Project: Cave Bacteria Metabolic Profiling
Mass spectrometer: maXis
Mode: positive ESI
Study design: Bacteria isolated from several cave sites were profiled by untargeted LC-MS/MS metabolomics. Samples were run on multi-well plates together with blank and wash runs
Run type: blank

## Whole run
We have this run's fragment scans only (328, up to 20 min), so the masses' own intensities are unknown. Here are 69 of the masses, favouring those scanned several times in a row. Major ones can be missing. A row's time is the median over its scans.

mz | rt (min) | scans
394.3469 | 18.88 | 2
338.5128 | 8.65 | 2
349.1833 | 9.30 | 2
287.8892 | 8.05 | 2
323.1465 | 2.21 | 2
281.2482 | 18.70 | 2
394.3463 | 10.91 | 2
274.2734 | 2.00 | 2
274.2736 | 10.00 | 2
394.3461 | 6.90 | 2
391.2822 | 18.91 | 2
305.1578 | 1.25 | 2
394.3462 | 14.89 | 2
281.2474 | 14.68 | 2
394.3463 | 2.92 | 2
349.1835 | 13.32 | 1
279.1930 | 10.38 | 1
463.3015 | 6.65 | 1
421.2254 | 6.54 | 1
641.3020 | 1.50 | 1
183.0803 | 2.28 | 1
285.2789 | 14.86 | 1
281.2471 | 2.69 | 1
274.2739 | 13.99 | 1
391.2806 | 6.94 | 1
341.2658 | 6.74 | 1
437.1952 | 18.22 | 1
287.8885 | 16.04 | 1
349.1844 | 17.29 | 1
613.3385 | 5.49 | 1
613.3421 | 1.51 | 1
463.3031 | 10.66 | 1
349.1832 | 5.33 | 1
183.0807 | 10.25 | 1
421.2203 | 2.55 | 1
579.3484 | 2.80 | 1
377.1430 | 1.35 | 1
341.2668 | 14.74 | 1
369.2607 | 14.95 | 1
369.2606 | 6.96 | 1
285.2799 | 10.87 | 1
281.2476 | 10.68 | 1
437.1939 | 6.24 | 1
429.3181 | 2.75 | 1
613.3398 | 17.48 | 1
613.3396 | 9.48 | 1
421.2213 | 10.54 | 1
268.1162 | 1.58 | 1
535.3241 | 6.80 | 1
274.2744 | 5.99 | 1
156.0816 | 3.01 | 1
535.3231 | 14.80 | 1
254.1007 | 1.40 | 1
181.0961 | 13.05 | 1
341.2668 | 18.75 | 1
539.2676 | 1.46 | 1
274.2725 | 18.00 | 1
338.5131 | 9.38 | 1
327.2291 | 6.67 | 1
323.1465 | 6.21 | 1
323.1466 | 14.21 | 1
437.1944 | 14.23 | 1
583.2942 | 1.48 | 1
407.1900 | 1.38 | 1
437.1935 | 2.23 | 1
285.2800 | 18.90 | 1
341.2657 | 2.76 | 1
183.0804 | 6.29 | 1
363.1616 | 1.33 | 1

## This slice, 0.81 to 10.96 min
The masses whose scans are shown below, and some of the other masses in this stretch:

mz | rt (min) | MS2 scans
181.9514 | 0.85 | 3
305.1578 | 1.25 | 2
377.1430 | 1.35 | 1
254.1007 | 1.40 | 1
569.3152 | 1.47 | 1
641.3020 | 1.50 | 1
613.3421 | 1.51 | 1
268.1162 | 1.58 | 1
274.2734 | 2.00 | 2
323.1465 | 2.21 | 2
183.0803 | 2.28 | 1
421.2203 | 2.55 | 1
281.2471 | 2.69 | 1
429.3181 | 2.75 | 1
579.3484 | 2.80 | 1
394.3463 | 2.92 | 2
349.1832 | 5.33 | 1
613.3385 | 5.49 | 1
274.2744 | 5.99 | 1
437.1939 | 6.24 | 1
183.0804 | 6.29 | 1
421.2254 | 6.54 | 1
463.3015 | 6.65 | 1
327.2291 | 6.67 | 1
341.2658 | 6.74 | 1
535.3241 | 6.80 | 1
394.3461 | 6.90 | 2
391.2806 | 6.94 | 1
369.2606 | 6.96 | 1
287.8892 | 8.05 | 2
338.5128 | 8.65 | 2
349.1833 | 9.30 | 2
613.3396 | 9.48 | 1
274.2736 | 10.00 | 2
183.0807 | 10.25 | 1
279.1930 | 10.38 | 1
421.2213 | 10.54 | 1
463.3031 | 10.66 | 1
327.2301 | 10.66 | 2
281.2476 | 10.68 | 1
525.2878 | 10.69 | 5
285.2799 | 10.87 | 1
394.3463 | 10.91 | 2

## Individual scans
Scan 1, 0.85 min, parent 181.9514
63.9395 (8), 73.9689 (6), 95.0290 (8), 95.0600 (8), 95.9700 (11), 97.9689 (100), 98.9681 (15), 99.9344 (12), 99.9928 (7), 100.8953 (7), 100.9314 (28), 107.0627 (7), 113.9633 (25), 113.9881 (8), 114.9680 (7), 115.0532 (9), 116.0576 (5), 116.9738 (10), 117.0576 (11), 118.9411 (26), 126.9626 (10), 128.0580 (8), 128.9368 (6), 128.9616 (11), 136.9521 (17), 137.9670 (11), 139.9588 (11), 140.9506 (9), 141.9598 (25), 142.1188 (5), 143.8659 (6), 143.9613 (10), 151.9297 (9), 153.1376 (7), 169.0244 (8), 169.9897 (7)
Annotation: Reads as inorganic or metal-containing ion.

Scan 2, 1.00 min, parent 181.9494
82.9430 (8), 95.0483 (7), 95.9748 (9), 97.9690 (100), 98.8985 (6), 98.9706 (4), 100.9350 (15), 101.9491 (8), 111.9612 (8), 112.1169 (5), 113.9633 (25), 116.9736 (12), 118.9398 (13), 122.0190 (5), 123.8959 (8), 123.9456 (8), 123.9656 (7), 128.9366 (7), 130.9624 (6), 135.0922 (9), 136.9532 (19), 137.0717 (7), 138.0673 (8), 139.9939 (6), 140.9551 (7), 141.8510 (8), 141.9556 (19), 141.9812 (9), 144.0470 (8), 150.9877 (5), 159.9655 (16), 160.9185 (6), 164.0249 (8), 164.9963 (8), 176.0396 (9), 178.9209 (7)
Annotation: Reads as inorganic or metal-containing ion. A better scan would help confirm this.

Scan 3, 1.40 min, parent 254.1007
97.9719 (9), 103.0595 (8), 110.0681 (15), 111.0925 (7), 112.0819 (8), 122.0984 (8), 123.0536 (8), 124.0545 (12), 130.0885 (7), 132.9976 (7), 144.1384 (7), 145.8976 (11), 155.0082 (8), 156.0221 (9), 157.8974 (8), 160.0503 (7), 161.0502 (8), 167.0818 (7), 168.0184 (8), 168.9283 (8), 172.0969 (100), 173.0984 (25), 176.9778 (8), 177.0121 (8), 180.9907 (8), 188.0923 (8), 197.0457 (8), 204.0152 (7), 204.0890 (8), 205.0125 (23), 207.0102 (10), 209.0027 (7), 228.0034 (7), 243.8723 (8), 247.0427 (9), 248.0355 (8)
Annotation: Small ions: 111.0925 C6H11N2+. Candidate ion formulas, none certain: C12H16NO5+, score 0.09.

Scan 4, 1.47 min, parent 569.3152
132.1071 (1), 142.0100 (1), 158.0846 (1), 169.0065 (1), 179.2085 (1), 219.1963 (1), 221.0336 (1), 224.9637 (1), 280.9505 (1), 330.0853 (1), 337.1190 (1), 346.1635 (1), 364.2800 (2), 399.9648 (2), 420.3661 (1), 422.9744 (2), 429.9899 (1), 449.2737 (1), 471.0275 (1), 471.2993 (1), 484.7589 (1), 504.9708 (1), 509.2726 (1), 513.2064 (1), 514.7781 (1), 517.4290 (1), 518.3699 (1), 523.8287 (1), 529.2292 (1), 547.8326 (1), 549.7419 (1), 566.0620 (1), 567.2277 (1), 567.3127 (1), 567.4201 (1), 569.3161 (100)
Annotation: Ion formula probably C24H50NaO13+. This ion alone may not settle the call.

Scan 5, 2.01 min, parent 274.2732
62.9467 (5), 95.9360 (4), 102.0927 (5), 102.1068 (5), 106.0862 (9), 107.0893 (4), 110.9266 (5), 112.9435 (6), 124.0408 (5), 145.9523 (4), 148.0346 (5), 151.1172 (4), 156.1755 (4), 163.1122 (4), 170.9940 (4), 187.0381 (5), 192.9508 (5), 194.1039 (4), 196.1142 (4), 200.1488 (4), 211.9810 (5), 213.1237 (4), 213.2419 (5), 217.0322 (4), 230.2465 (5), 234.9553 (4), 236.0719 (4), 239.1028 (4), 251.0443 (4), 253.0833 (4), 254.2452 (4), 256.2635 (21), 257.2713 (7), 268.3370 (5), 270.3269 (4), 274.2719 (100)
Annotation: Ion formula probably C16H36NO2+.

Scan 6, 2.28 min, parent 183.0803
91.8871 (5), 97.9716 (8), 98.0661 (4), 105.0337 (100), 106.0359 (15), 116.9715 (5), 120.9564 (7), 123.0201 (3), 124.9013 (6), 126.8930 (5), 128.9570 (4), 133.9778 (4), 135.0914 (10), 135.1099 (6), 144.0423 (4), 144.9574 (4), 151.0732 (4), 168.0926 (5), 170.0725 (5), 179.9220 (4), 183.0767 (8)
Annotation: Likely formula C13H10O ([M+H]+, ion C13H11O+).
Peak assignments:
  105.0337: C7H5O+ loss of C6H6
Structure candidates for C13H10O [M+H]+, most likely first:
  Benzophenone, O=C(c1ccccc1)c1ccccc1, p=0.43
  something else, p=0.57

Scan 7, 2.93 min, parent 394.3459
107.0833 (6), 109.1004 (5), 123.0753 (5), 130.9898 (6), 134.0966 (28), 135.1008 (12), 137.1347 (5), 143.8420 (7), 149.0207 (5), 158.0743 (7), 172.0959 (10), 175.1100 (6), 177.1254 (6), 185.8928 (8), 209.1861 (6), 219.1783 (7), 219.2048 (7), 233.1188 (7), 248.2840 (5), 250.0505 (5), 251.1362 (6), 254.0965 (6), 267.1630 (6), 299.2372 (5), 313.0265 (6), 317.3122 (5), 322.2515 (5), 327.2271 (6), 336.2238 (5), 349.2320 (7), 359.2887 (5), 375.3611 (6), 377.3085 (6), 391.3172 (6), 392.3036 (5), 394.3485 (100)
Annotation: Tentatively DODPA, CC(C)(C)CC(C)(C)c1ccc(Nc2ccc(C(C)(C)CC(C)(C)C)cc2)cc1 (C28H43N, [M+H]+).

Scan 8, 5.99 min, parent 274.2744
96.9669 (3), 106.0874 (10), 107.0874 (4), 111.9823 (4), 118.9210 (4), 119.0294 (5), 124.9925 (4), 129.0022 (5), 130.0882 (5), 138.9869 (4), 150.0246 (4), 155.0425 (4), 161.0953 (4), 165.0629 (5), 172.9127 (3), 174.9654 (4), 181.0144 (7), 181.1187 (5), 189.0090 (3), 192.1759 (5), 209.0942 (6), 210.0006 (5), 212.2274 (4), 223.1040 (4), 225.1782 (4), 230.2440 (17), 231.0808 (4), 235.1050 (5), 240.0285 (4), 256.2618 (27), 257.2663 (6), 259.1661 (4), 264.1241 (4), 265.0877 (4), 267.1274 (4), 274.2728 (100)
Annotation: Ion formula probably C16H36NO2+.

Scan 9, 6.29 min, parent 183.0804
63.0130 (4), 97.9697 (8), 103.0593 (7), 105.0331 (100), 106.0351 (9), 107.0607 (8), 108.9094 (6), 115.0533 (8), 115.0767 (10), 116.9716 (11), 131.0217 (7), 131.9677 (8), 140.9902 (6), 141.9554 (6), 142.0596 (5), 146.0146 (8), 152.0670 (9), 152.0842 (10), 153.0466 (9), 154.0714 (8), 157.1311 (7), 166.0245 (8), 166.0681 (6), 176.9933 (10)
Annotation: Likely formula C13H10O ([M+H]+, ion C13H11O+).
Peak assignments:
  105.0331: C7H5O+ loss of C6H6
  115.0533: C9H7+ loss of C4H4O
Structure candidates for C13H10O [M+H]+, most likely first:
  Benzophenone, O=C(c1ccccc1)c1ccccc1, p=0.43
  Atractylodin, CC=CC#CC#CC=Cc1ccco1, p=0.10
  2-(3-phenylpropa-1,2-dienyl)furan, C(=Cc1ccccc1)=Cc1ccco1, p=0.08
  something else, p=0.39

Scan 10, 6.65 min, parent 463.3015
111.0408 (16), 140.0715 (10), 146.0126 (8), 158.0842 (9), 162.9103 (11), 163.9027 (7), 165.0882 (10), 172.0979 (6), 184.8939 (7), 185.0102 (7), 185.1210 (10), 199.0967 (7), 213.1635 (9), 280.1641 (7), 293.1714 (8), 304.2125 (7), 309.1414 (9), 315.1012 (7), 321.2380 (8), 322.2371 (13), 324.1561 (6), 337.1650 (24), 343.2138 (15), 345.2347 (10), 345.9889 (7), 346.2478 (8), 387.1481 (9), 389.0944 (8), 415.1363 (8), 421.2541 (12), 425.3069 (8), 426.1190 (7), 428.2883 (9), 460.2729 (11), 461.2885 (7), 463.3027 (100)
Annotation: Precursor loses C3H6 to 421.2541. Candidate ion formulas, none certain: C22H43N2O8+, score 0.08.

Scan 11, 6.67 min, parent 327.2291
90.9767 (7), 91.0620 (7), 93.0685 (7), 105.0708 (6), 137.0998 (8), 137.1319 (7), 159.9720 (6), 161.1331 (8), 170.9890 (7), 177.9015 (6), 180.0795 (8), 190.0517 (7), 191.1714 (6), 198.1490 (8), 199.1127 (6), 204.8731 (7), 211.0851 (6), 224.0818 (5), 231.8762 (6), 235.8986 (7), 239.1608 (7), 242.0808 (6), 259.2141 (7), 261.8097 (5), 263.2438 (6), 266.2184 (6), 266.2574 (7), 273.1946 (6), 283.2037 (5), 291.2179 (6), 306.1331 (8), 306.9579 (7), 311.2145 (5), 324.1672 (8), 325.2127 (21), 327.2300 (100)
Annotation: Composition C20H32NaO2+; not identified further. This ion alone may not settle the call.

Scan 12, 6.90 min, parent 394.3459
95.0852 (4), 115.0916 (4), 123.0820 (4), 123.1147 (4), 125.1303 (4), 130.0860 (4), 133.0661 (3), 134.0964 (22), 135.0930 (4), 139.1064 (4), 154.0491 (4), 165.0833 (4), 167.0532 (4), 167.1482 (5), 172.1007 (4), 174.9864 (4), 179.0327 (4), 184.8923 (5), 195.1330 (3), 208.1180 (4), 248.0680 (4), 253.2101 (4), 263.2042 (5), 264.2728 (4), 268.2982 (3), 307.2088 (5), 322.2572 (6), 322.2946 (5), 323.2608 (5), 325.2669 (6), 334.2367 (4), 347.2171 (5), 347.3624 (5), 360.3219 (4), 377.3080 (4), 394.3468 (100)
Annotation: Likely DODPA, CC(C)(C)CC(C)(C)c1ccc(Nc2ccc(C(C)(C)CC(C)(C)C)cc2)cc1 (C28H43N, [M+H]+).

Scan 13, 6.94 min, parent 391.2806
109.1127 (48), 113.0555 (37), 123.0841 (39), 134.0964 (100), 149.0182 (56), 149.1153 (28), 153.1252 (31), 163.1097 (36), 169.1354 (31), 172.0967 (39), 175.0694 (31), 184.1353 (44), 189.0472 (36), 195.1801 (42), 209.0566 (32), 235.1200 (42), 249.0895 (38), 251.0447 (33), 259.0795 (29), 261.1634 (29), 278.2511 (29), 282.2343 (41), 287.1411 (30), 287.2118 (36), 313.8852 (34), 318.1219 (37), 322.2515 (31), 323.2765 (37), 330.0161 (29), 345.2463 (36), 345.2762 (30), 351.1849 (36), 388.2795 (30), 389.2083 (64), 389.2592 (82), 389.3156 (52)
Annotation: Ion formula probably C24H39O4+. A better scan would help confirm this. Some main peaks are unassigned, so the spectrum may be mixed.

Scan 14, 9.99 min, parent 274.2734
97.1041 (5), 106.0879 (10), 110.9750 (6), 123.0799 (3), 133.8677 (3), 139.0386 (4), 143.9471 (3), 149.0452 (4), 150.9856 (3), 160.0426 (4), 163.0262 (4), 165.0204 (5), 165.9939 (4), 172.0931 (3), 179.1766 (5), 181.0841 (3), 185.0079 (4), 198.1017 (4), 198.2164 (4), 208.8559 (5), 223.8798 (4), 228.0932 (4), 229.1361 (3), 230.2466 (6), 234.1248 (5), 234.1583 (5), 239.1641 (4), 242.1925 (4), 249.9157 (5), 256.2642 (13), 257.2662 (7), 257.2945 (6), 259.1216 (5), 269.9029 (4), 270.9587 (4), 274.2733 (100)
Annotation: Ion formula probably C16H36NO2+.

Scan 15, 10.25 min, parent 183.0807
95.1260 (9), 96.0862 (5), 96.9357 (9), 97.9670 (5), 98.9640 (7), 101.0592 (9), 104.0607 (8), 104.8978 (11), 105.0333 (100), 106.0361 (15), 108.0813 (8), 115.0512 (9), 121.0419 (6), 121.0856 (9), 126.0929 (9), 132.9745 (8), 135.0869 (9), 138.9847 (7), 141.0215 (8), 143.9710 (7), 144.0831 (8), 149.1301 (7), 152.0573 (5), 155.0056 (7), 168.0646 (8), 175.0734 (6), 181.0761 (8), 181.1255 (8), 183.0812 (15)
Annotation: Ion formula probably C13H11O+.
Peak assignments:
  105.0333: C7H5O+ loss of C6H6
  183.0812: C13H11O+ (precursor)

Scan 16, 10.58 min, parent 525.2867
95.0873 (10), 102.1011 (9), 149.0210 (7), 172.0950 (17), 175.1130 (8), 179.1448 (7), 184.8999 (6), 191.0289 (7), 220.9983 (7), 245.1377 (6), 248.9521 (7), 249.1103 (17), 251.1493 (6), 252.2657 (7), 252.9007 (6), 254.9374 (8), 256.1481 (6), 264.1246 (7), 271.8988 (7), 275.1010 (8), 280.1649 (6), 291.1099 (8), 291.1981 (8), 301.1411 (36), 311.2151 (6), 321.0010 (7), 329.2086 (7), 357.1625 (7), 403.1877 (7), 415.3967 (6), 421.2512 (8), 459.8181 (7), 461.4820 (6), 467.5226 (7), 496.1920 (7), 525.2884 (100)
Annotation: Small ions: 102.1011 C4H12N3+, 95.0873 C7H11+.

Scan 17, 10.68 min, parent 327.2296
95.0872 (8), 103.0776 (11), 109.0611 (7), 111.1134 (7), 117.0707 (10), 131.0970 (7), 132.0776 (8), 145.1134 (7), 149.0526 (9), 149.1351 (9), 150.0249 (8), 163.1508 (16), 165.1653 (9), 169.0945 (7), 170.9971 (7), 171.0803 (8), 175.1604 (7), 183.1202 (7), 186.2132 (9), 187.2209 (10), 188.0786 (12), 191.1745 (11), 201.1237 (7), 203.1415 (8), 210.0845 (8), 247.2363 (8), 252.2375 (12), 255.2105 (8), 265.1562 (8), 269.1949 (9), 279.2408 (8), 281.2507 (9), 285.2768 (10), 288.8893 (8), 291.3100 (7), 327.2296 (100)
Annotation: Composition C20H32NaO2+; not identified further. This ion alone may not settle the call.

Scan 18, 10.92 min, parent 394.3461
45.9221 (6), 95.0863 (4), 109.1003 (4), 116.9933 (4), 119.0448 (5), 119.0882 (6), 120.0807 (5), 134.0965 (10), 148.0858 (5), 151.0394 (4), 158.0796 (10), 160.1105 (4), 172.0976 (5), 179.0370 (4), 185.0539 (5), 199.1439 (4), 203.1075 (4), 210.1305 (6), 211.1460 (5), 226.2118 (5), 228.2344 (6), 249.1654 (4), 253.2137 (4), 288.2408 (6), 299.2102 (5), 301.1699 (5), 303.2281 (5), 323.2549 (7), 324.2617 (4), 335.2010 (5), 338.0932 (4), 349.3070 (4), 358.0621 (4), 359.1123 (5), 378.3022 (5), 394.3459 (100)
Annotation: Tentatively DODPA, CC(C)(C)CC(C)(C)c1ccc(Nc2ccc(C(C)(C)CC(C)(C)C)cc2)cc1 or a related isomer (C28H43N, [M+H]+).

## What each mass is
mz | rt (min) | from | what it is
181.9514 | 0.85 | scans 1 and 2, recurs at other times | probably an inorganic or metal-containing ion (perhaps background, or a peak's tail)
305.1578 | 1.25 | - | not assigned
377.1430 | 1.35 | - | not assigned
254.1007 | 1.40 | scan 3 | not assigned
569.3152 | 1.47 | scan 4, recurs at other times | tentatively C24H50NaO13+ (perhaps background, or a peak's tail)
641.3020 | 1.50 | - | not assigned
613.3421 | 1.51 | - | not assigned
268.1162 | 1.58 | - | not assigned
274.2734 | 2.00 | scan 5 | tentatively C16H36NO2+
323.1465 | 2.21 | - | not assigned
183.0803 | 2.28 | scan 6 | probably C13H10O [M+H]+
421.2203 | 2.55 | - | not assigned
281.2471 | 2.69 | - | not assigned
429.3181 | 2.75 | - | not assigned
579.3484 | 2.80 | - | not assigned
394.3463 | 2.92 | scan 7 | tentatively DODPA, C28H43N [M+H]+, usually a lab contaminant
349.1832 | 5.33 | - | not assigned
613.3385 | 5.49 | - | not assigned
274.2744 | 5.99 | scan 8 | tentatively C16H36NO2+
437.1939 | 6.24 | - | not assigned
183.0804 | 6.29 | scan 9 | probably C13H10O [M+H]+
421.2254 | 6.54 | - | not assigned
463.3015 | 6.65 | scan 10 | not assigned
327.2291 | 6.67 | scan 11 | probably C20H32NaO2+
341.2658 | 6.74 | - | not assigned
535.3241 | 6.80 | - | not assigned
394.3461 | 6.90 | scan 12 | likely DODPA, C28H43N [M+H]+, usually a lab contaminant
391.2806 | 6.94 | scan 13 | tentatively C24H39O4+ (the spectrum may be mixed)
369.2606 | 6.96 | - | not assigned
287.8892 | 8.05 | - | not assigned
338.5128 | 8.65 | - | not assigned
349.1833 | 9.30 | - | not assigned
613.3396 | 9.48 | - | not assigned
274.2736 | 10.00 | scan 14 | tentatively C16H36NO2+
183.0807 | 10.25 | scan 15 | tentatively C13H11O+
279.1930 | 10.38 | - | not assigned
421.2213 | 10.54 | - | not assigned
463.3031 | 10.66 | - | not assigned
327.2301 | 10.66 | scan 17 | probably C20H32NaO2+
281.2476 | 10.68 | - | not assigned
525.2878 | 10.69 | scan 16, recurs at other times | not assigned (perhaps background, or a peak's tail)
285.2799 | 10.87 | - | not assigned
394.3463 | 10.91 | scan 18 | tentatively DODPA or an isomer, C28H43N [M+H]+, usually a lab contaminant